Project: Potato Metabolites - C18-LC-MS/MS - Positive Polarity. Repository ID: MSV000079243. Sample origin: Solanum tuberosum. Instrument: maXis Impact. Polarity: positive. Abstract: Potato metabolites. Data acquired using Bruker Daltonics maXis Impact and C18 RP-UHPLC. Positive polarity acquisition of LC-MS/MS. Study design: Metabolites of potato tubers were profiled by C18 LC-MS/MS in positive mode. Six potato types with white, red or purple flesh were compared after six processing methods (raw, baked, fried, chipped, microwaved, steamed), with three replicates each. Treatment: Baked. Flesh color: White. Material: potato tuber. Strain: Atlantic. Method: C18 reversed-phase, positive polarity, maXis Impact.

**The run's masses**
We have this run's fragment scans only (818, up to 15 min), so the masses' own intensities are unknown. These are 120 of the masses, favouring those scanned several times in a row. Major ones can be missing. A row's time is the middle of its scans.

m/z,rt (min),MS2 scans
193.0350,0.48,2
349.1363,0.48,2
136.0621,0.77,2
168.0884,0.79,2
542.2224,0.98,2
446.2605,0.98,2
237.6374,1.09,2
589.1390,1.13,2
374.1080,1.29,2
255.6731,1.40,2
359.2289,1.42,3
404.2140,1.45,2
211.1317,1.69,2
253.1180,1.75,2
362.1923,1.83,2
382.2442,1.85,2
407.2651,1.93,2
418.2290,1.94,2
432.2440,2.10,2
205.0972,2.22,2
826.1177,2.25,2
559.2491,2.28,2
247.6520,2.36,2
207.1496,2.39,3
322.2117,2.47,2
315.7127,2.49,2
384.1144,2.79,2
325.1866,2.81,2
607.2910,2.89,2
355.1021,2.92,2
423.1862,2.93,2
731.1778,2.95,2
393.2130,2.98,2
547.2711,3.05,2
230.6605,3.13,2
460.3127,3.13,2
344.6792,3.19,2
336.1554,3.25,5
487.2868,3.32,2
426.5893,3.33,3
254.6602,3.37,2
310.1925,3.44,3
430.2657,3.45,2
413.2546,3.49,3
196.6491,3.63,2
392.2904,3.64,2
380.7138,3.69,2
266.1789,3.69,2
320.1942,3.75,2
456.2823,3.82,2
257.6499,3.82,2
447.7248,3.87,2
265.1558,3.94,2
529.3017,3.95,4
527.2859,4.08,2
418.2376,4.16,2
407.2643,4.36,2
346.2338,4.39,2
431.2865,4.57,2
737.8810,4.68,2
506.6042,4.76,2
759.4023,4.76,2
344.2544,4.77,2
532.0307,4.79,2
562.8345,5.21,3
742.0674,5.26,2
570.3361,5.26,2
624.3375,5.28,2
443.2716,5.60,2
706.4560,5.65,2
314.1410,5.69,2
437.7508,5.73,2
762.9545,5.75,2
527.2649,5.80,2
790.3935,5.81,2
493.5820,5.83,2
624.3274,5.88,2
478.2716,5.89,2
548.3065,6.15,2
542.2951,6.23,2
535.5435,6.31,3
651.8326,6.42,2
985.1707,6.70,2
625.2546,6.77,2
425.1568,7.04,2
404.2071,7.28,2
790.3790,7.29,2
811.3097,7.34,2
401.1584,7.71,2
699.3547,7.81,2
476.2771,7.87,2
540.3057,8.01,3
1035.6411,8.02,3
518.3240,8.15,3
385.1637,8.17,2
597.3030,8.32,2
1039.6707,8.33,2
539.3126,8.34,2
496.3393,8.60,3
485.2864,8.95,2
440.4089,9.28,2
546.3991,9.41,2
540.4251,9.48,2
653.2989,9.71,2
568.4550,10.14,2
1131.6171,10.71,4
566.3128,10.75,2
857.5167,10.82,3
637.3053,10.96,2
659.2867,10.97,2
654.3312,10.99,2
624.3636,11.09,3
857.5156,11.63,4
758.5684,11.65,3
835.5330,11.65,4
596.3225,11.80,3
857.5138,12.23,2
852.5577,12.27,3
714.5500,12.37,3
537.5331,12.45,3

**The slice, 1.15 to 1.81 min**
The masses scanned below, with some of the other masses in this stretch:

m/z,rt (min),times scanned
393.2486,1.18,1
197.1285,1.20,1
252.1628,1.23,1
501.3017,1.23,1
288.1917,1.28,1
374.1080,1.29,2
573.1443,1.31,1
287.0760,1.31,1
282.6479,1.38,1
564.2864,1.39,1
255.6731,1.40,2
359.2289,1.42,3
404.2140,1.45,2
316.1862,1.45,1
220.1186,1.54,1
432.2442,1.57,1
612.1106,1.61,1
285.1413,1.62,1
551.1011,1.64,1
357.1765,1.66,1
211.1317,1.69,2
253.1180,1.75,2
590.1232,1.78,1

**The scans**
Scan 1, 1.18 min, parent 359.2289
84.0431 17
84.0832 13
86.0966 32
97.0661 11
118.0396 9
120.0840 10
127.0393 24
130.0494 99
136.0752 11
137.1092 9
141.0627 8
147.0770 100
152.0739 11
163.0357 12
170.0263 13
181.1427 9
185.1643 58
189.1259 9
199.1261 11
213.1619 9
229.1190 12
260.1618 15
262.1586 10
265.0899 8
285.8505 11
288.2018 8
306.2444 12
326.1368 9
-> Ion formula probably C16H31N4O5+. Estimated probability 0.56.
Peak assignments:
m/z 86.0966 C5H12N+
m/z 118.0396 C6H4N3+
m/z 127.0393 C6H7O3+
m/z 130.0494 C5H8NO3+
m/z 136.0752 C8H10NO+
m/z 147.0770 C5H11N2O3+
m/z 163.0357 C4H7N2O5+ (C12H24N2 lost)
m/z 185.1643 C10H21N2O+ (C6H10N2O4 lost)
m/z 229.1190 C10H17N2O4+ (C6H14N2O lost)
Structure candidates for C16H30N4O5 [M+H]+, most likely first:
Val-Ile-Gln, CCC(C)C(NC(=O)C(N)C(C)C)C(=O)NC(CCC(N)=O)C(=O)O: 0.19
Val-Leu-Gln, CC(C)CC(NC(=O)C(N)C(C)C)C(=O)NC(CCC(N)=O)C(=O)O: 0.08
Leu-Val-Gln, CC(C)CC(N)C(=O)NC(C(=O)NC(CCC(N)=O)C(=O)O)C(C)C: 0.07
Ile-Val-Gln, CCC(C)C(N)C(=O)NC(C(=O)NC(CCC(N)=O)C(=O)O)C(C)C: 0.06
something else: 0.60

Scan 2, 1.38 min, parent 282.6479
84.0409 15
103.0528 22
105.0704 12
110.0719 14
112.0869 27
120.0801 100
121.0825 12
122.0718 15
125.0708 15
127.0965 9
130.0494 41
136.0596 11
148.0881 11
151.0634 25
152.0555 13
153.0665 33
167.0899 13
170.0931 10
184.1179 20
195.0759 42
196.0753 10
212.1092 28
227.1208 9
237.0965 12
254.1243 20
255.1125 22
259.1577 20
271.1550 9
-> No formula scored well. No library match.

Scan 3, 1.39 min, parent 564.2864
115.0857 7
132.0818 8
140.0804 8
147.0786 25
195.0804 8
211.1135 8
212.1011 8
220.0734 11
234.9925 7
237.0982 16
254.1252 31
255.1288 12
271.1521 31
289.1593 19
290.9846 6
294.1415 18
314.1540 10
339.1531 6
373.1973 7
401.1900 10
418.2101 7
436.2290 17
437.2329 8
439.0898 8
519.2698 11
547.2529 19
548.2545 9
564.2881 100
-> Small ions: 132.0818 C9H10N+, 115.0857 C5H11N2O+. No formula scored well. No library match.

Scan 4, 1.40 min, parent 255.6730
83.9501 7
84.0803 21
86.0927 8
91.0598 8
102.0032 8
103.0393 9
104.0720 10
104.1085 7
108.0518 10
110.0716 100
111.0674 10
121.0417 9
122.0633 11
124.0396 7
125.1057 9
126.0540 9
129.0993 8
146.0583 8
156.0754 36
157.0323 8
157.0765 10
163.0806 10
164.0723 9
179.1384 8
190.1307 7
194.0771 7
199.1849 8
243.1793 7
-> No formula scored well. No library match.

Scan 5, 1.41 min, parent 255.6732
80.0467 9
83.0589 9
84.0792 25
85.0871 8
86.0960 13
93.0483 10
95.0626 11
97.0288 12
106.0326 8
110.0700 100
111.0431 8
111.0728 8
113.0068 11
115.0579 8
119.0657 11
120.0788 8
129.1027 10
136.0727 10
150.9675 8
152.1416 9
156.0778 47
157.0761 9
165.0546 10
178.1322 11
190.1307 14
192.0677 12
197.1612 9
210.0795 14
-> No formula scored well. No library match.

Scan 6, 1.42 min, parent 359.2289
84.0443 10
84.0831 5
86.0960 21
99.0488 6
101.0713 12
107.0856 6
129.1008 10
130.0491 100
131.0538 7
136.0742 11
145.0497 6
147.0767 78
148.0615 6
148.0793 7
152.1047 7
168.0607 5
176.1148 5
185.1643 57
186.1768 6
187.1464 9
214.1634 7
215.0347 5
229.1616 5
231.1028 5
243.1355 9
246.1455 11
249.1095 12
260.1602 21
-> Ion C16H31N4O5+, likely [M+H]+ of C16H30N4O5; structure open. Estimated probability 0.94. Likely class: Polypeptides.
Peak assignments:
m/z 84.0443 C4H6NO+
m/z 86.0960 C5H12N+
m/z 101.0713 C4H9N2O+
m/z 107.0856 C8H11+
m/z 130.0491 C5H8NO3+
m/z 136.0742 C6H8N4+•
m/z 147.0767 C5H11N2O3+
m/z 148.0615 C5H10NO4+
m/z 168.0607 C3H10N3O5+ (C13H21N lost)
m/z 185.1643 C10H21N2O+ (C6H10N2O4 lost)
m/z 243.1355 C11H19N2O4+ (C5H12N2O lost)
m/z 246.1455 C10H20N3O4+ (C6H11NO lost)
m/z 260.1602 C11H22N3O4+ (C5H9NO lost)

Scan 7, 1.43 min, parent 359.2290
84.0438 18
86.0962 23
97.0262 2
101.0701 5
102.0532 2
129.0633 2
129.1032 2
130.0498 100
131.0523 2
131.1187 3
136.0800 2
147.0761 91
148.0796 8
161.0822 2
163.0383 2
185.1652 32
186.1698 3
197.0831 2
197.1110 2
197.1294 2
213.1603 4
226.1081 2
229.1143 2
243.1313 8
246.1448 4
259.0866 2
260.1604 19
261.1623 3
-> [M+H]+ of C16H30N4O5; a weak lead is Val-Ile-Gln, CCC(C)C(NC(=O)C(N)C(C)C)C(=O)NC(CCC(N)=O)C(=O)O or something close to it. Estimated probability 0.50. Likely class: Polypeptides.
Peak assignments:
m/z 84.0438 C4H6NO+
m/z 86.0962 C5H12N+
m/z 101.0701 C4H9N2O+
m/z 130.0498 C5H8NO3+
m/z 147.0761 C5H11N2O3+
m/z 185.1652 C10H21N2O+ (C6H10N2O4 lost)
m/z 246.1448 C10H20N3O4+ (C6H11NO lost)
m/z 260.1604 C11H22N3O4+ (C5H9NO lost)

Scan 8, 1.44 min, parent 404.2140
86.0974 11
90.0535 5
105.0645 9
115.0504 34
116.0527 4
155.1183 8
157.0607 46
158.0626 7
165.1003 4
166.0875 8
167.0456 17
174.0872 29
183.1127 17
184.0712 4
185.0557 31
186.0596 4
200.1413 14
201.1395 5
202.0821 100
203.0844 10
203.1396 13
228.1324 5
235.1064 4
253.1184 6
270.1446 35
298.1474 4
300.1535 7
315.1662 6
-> Ion C16H30N5O7+, likely [M+H]+ of C16H29N5O7; structure open. Estimated probability 0.99.
Peak assignments:
m/z 86.0974 C5H12N+
m/z 115.0504 C4H7N2O2+
m/z 155.1183 C8H15N2O+
m/z 157.0607 C6H9N2O3+
m/z 167.0456 C7H7N2O3+
m/z 174.0872 C6H12N3O3+
m/z 183.1127 C9H15N2O2+
m/z 184.0712 C7H10N3O3+
m/z 185.0557 C7H9N2O4+
m/z 201.1395 C13H17N2+
m/z 202.0821 C7H12N3O4+
m/z 203.1396 C9H19N2O3+
m/z 228.1324 C10H18N3O3+ (C6H12N2O4 lost)
m/z 253.1184 C12H17N2O4+ (C4H13N3O3 lost)
m/z 270.1446 C12H20N3O4+ (C4H10N2O3 lost)
m/z 315.1662 C13H23N4O5+ (C3H7NO2 lost)
Structure candidates for C16H29N5O7 [M+H]+, most likely first:
CC(C)CC(NC(=O)C(CC(N)=O)NC(=O)C(N)CO)C(=O)NC(C)C(=O)O (in silico): 0.12
CCC(C)C(NC(=O)C(CC(N)=O)NC(=O)C(N)CO)C(=O)NC(C)C(=O)O (in silico): 0.04
something else: 0.84

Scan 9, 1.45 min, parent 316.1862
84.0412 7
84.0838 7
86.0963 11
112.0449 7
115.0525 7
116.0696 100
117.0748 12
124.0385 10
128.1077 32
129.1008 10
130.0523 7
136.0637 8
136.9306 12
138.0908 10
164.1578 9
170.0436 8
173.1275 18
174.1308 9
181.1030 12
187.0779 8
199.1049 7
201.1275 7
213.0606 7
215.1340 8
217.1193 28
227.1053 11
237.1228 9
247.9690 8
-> Ion C14H26N3O5+, likely [M+H]+ of C14H25N3O5; structure open. Estimated probability 0.87.
Peak assignments:
m/z 86.0963 C5H12N+
m/z 116.0696 C5H10NO2+
m/z 124.0385 C6H6NO2+ (C8H20N2O3 lost)
m/z 128.1077 C7H14NO+ (C7H12N2O4 lost)
m/z 138.0908 C8H12NO+ (C6H14N2O4 lost)
m/z 170.0436 C7H8NO4+ (C7H18N2O lost)
m/z 173.1275 C8H17N2O2+ (C6H9NO3 lost)
m/z 217.1193 C9H17N2O4+ (C5H9NO lost)
m/z 237.1228 C12H17N2O3+
Structure candidates for C14H25N3O5 [M+H]+, most likely first:
Thr-Val-Pro, CC(C)C(NC(=O)C(N)C(C)O)C(=O)N1CCCC1C(=O)O: 0.21
Ser-Ile-Pro, CCC(C)C(NC(=O)C(N)CO)C(=O)N1CCCC1C(=O)O: 0.10
Ser-Leu-Pro, CC(C)CC(NC(=O)C(N)CO)C(=O)N1CCCC1C(=O)O: 0.09
Leu-Ser-Pro, CC(C)CC(N)C(=O)NC(CO)C(=O)N1CCCC1C(=O)O: 0.08
Val-Thr-Pro, CC(C)C(N)C(=O)NC(C(=O)N1CCCC1C(=O)O)C(C)O: 0.07
something else: 0.45

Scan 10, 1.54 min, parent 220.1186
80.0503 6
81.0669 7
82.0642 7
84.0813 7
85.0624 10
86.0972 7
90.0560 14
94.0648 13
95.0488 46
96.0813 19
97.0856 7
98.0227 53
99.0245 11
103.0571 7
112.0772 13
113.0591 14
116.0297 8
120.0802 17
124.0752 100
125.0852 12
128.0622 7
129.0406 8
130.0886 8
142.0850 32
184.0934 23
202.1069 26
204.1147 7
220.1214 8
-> Likely pantothenic acid, CC(C)(CO)C(O)C(=O)NCCC(=O)O (C9H17NO5, [M+H]+). Estimated probability 0.88. Likely class: Organooxygen compounds.
Peak assignments:
m/z 80.0503 C5H6N+
m/z 82.0642 C5H8N+ (C4H10O5 lost)
m/z 84.0813 C5H10N+ (C4H8O5 lost)
m/z 86.0972 C5H12N+ (C4H6O5 lost)
m/z 90.0560 C3H8NO2+ (C6H10O3 lost)
m/z 94.0648 C6H8N+
m/z 95.0488 C6H7O+
m/z 96.0813 C6H10N+ (C3H8O5 lost)
m/z 98.0227 C4H4NO2+
m/z 113.0591 C6H9O2+ (C3H9NO3 lost)
m/z 124.0752 C7H10NO+
m/z 142.0850 C7H12NO2+ (C2H6O3 lost)
m/z 202.1069 C9H16NO4+ (H2O lost)
Structure candidates for C9H17NO5 [M+H]+, most likely first:
pantothenic acid, CC(C)(CO)C(O)C(=O)NCCC(=O)O: 0.88
something else: 0.12

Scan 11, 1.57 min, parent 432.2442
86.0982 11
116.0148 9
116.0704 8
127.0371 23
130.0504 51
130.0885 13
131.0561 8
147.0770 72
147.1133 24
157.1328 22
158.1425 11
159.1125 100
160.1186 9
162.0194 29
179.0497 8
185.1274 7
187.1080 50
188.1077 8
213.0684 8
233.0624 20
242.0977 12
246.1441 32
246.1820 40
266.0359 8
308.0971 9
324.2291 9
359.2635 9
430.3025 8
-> Ion formula probably C18H34N5O7+. The call may need more than this one scan. Estimated probability 0.54.
Peak assignments:
m/z 116.0704 C5H10NO2+
m/z 127.0371 C4H5N3O2+•
m/z 130.0504 C5H8NO3+
m/z 147.0770 C5H11N2O3+
m/z 147.1133 C6H15N2O2+
m/z 157.1328 C8H17N2O+
m/z 159.1125 C7H15N2O2+
m/z 179.0497 C13H7O+
m/z 185.1274 C9H17N2O2+
m/z 187.1080 C8H15N2O3+
m/z 188.1077 C12H14NO+
m/z 233.0624 C7H11N3O6+•
m/z 242.0977 C6H16N3O7+ (C12H18N2 lost)
m/z 246.1441 C10H20N3O4+ (C8H14N2O3 lost)
m/z 246.1820 C11H24N3O3+ (C7H10N2O4 lost)
m/z 324.2291 C17H30N3O3+ (CH4N2O4 lost)

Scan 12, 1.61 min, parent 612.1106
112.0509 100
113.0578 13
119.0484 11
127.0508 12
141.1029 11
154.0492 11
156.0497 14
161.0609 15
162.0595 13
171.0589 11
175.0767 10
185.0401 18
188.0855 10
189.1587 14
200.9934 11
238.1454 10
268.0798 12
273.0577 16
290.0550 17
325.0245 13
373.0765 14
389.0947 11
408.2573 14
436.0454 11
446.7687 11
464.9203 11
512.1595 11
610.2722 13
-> Ion formula probably C19H28N5O14P2+. Estimated probability 0.56.
Peak assignments:
m/z 141.1029 C7H13N2O+
m/z 156.0497 C3H10NO6+
m/z 189.1587 C9H21N2O2+

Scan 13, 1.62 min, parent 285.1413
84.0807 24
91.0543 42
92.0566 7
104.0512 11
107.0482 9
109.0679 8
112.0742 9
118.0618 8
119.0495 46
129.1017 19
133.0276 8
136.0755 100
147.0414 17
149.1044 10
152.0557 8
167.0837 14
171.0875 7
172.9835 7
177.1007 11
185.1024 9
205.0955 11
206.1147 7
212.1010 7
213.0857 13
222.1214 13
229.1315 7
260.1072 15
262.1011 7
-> Small ions: 91.0543 C7H7+, 84.0807 C5H10N+. Commonly read as 91.0543 (benzyl or tropylium), 84.0807 (lysine or pipecolate immonium), though other structures fit. No formula scored well. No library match.

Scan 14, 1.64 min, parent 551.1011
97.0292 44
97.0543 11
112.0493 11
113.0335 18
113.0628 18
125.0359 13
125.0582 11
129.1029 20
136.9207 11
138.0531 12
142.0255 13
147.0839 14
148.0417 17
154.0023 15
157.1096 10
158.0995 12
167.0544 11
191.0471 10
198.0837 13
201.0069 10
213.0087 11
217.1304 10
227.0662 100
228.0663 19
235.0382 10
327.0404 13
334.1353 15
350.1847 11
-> Ion C18H24N4O14P+, likely [M+H]+ of C18H23N4O14P; structure open. Estimated probability 0.74.
Peak assignments:
m/z 97.0292 C5H5O2+
m/z 112.0493 C4H6N3O+
m/z 113.0335 C4H5N2O2+
m/z 125.0359 C3H10O3P+
m/z 167.0544 C5H11O6+
m/z 201.0069 C6H6N2O4P+
m/z 217.1304 C8H17N4O3+
m/z 228.0663 C13H10NO3+
Structure candidates for C18H23N4O14P [M+H]+, most likely first:
Uridylyl-(3',5')-uridine, O=c1ccn(C2OC(COP(=O)(O)OC3C(CO)OC(n4ccc(=O)[nH]c4=O)C3O)C(O)C2O)c(=O)[nH]1: 0.39
O=c1ccn(C2OC(COP(=O)(O)OC3C(O)C(CO)OC3n3ccc(=O)[nH]c3=O)C(O)C2O)c(=O)[nH]1: 0.13
O=c1ccn(C2OC(COP(=O)(O)OCC3OC(n4ccc(=O)[nH]c4=O)C(O)C3O)C(O)C2O)c(=O)[nH]1: 0.08
O=c1ccn(C2OC(COP(=O)(O)C3(O)C(CO)OC(n4ccc(=O)[nH]c4=O)C3O)C(O)C2O)c(=O)[nH]1: 0.05
something else: 0.35

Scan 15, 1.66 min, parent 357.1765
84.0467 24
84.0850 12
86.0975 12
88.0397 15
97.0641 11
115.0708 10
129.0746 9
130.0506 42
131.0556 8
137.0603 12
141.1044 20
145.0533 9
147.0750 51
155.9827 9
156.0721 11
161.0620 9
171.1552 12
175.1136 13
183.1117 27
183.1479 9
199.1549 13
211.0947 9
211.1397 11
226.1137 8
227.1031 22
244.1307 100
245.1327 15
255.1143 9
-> Ion formula probably C15H25N4O6+. Estimated probability 0.55.
Peak assignments:
m/z 86.0975 C5H12N+
m/z 88.0397 C3H6NO2+
m/z 97.0641 C6H9O+
m/z 130.0506 C5H8NO3+
m/z 137.0603 C8H9O2+
m/z 183.1117 C9H15N2O2+ (C6H10N2O4 lost)
m/z 183.1479 C10H19N2O+ (C5H6N2O5 lost)
m/z 199.1549 C9H19N4O+ (C6H6O5 lost)
m/z 211.1397 C6H19N4O4+ (C9H6O2 lost)
m/z 227.1031 C10H15N2O4+ (C5H10N2O2 lost)

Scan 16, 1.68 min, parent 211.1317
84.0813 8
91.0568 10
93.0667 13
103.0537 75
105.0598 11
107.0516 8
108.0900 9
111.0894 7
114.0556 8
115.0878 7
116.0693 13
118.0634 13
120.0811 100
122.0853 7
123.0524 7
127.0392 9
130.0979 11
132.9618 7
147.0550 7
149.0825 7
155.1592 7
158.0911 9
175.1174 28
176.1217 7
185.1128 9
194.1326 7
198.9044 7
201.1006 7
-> No formula scored well. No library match.

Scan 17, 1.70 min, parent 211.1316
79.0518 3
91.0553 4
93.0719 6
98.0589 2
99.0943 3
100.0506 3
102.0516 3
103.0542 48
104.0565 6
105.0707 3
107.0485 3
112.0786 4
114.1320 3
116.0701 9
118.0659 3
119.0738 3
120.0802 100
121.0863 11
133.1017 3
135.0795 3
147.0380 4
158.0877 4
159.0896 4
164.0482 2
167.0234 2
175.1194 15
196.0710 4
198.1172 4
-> No formula scored well. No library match.

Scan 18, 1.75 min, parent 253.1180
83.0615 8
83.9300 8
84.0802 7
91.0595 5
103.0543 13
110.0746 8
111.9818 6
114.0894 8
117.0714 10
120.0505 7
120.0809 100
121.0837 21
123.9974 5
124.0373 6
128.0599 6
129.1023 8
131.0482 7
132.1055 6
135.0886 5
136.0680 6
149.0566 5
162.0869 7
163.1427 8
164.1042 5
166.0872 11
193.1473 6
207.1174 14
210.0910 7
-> Ion C12H17N2O4+, likely [M+H]+ of C12H16N2O4; structure open. Estimated probability 0.82. Likely class: Carboxylic acids and derivatives.
Peak assignments:
m/z 83.0615 C4H7N2+ (C8H10O4 lost)
m/z 84.0802 C5H10N+ (C7H7NO4 lost)
m/z 103.0543 C8H7+ (C4H10N2O4 lost)
m/z 131.0482 C9H7O+ (C3H10N2O3 lost)
m/z 149.0566 C4H9N2O4+ (C8H8 lost)
m/z 166.0872 C9H12NO2+ (C3H5NO2 lost)

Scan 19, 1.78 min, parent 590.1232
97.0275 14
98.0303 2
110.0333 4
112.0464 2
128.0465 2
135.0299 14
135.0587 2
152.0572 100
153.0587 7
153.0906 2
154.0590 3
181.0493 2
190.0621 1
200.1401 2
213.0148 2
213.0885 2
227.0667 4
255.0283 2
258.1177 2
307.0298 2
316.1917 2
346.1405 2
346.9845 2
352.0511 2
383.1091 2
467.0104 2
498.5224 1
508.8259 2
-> Ion C19H25N7O13P+, likely [M+H]+ of C19H24N7O13P; structure open. Estimated probability 0.90. Likely class: Purine nucleotides.
Peak assignments:
m/z 97.0275 C5H5O2+
Structure candidates for C19H24N7O13P [M+H]+, most likely first:
Nc1nc2c(ncn2C2OC(CO)C(OP(=O)(O)OCC3OC(n4ccc(=O)[nH]c4=O)C(O)C3O)C2O)c(=O)[nH]1: 0.10
N=c1nc(O)c2ncn(C3OC(COP(=O)(O)OC4C(O)C(CO)OC4n4ccc(O)nc4=O)C(O)C3O)c2[nH]1: 0.06
Nc1nc2c(ncn2C2OC(COP(=O)(O)OC3C(CO)OC(n4ccc(=O)[nH]c4=O)C3O)C(O)C2O)c(=O)[nH]1: 0.05
Nc1nc2c(ncn2C2OC(COP(=O)(O)OCC3OC(n4ccc(=O)[nH]c4=O)C(O)C3O)C(O)C2O)c(=O)[nH]1: 0.04
something else: 0.75

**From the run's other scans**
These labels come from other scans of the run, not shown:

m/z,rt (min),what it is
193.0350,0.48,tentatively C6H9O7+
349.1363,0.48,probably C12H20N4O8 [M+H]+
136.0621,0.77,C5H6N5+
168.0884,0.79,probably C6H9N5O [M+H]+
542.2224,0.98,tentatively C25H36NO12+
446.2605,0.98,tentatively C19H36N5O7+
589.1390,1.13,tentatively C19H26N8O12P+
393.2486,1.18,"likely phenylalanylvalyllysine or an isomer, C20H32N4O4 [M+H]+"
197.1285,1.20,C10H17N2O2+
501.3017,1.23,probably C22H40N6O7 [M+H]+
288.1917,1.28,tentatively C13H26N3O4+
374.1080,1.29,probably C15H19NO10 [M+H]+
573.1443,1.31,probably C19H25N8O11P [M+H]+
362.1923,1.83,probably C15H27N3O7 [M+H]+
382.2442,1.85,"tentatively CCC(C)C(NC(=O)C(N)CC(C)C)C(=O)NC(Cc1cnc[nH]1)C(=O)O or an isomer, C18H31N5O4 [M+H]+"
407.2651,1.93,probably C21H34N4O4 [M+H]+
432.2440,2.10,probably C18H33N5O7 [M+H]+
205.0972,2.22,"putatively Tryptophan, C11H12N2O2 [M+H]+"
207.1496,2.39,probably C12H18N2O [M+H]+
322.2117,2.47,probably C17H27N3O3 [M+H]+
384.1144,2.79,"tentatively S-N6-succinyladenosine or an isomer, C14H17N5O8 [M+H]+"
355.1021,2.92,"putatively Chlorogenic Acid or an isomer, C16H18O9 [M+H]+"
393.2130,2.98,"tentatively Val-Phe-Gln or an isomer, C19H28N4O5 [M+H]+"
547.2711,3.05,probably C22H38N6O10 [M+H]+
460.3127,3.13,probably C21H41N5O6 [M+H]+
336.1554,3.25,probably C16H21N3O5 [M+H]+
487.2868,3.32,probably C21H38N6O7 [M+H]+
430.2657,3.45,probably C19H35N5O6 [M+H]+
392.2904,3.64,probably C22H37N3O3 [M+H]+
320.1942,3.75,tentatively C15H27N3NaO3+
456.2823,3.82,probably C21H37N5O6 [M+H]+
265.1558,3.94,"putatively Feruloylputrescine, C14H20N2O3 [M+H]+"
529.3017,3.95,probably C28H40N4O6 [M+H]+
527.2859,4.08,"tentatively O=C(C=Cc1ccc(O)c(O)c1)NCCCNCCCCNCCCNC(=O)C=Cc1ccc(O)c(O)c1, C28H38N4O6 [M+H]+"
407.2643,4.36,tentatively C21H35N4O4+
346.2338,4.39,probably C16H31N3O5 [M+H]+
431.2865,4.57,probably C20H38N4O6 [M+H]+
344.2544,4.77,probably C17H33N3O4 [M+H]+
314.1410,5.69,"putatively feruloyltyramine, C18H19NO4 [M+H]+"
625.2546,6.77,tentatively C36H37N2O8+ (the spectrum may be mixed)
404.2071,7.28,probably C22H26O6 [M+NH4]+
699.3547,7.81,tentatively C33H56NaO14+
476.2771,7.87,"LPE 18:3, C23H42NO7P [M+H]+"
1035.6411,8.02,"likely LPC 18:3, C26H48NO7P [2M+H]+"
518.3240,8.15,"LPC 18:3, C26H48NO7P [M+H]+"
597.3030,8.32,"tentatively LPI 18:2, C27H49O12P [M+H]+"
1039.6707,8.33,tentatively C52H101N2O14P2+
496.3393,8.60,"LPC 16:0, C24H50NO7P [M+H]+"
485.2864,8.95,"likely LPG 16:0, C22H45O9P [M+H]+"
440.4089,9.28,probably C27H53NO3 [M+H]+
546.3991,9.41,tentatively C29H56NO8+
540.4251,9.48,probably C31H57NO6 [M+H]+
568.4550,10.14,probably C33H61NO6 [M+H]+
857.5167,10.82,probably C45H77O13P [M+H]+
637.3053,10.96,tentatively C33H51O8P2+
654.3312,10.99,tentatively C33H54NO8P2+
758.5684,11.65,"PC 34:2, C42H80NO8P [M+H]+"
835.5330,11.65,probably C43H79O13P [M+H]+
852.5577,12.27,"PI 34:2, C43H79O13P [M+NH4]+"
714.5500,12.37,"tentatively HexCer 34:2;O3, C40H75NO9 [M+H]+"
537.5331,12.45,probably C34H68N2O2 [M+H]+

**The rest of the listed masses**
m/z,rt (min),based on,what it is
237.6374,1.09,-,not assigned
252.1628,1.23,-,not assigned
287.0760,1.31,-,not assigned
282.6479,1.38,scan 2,not assigned
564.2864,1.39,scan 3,not assigned
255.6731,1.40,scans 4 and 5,not assigned
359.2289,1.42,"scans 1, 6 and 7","tentatively Val-Ile-Gln or an isomer, C16H30N4O5 [M+H]+"
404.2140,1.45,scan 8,probably C16H29N5O7 [M+H]+
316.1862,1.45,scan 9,probably C14H25N3O5 [M+H]+
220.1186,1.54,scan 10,"likely pantothenic acid, C9H17NO5 [M+H]+"
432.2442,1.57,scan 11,tentatively C18H34N5O7+
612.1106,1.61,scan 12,tentatively C19H28N5O14P2+
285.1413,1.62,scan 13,not assigned
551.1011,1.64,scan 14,probably C18H23N4O14P [M+H]+
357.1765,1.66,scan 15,tentatively C15H25N4O6+
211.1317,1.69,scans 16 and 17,not assigned
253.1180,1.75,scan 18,probably C12H16N2O4 [M+H]+
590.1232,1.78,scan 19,probably C19H24N7O13P [M+H]+
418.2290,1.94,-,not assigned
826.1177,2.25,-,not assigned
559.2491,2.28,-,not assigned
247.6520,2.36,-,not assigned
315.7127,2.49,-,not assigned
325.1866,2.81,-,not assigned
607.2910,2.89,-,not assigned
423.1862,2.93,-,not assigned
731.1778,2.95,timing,probably [2M+Na]+ of the molecule that gives 355.1021 (putatively Chlorogenic Acid or an isomer)
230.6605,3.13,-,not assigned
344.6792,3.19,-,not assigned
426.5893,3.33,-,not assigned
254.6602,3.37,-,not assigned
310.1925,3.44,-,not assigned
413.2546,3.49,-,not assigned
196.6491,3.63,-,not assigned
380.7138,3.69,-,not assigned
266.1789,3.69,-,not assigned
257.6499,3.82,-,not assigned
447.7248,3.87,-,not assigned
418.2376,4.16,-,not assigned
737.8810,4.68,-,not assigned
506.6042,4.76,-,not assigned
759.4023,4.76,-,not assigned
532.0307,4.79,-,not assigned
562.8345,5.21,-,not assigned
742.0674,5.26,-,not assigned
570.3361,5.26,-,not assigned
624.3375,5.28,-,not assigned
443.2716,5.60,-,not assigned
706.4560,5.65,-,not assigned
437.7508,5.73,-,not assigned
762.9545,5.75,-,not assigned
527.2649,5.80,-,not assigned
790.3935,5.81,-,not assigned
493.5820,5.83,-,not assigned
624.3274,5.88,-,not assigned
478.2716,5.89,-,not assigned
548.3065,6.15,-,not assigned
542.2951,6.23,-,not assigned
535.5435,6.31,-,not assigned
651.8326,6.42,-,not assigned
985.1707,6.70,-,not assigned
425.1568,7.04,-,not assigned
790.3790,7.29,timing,probably [2M+NH4]+ of the molecule that gives 404.2071 (C22H26O6)
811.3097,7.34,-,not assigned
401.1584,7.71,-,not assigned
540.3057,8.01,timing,probably [M+Na]+ of the molecule that gives 1035.6411 (likely LPC 18:3)
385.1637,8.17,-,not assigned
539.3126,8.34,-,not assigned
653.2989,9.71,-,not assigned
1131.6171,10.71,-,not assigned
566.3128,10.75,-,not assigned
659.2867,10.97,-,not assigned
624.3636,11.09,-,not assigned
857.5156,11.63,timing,probably [M+Na]+ of the molecule that gives 835.5330 (C43H79O13P)
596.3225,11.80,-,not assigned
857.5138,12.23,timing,probably [M+Na]+ of the molecule that gives 852.5577 (PI 34:2)

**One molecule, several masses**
- At 2.92 min, 2 masses probably come from one molecule, putatively Chlorogenic Acid or an isomer (C16H18O9): 355.1021 [M+H]+ and 731.1778 [2M+Na]+.
- At 7.28 min, 2 masses probably come from one molecule, C22H26O6: 404.2071 [M+NH4]+ and 790.3790 [2M+NH4]+.
- At 8.02 min, 2 masses probably come from one molecule, likely LPC 18:3 (C26H48NO7P): 1035.6411 [2M+H]+ and 540.3057 [M+Na]+.
- At 11.65 min, 2 masses probably come from one molecule, C43H79O13P: 835.5330 [M+H]+ and 857.5156 [M+Na]+.
- At 12.27 min, 2 masses probably come from one molecule, PI 34:2 (C43H79O13P): 852.5577 [M+NH4]+ and 857.5138 [M+Na]+.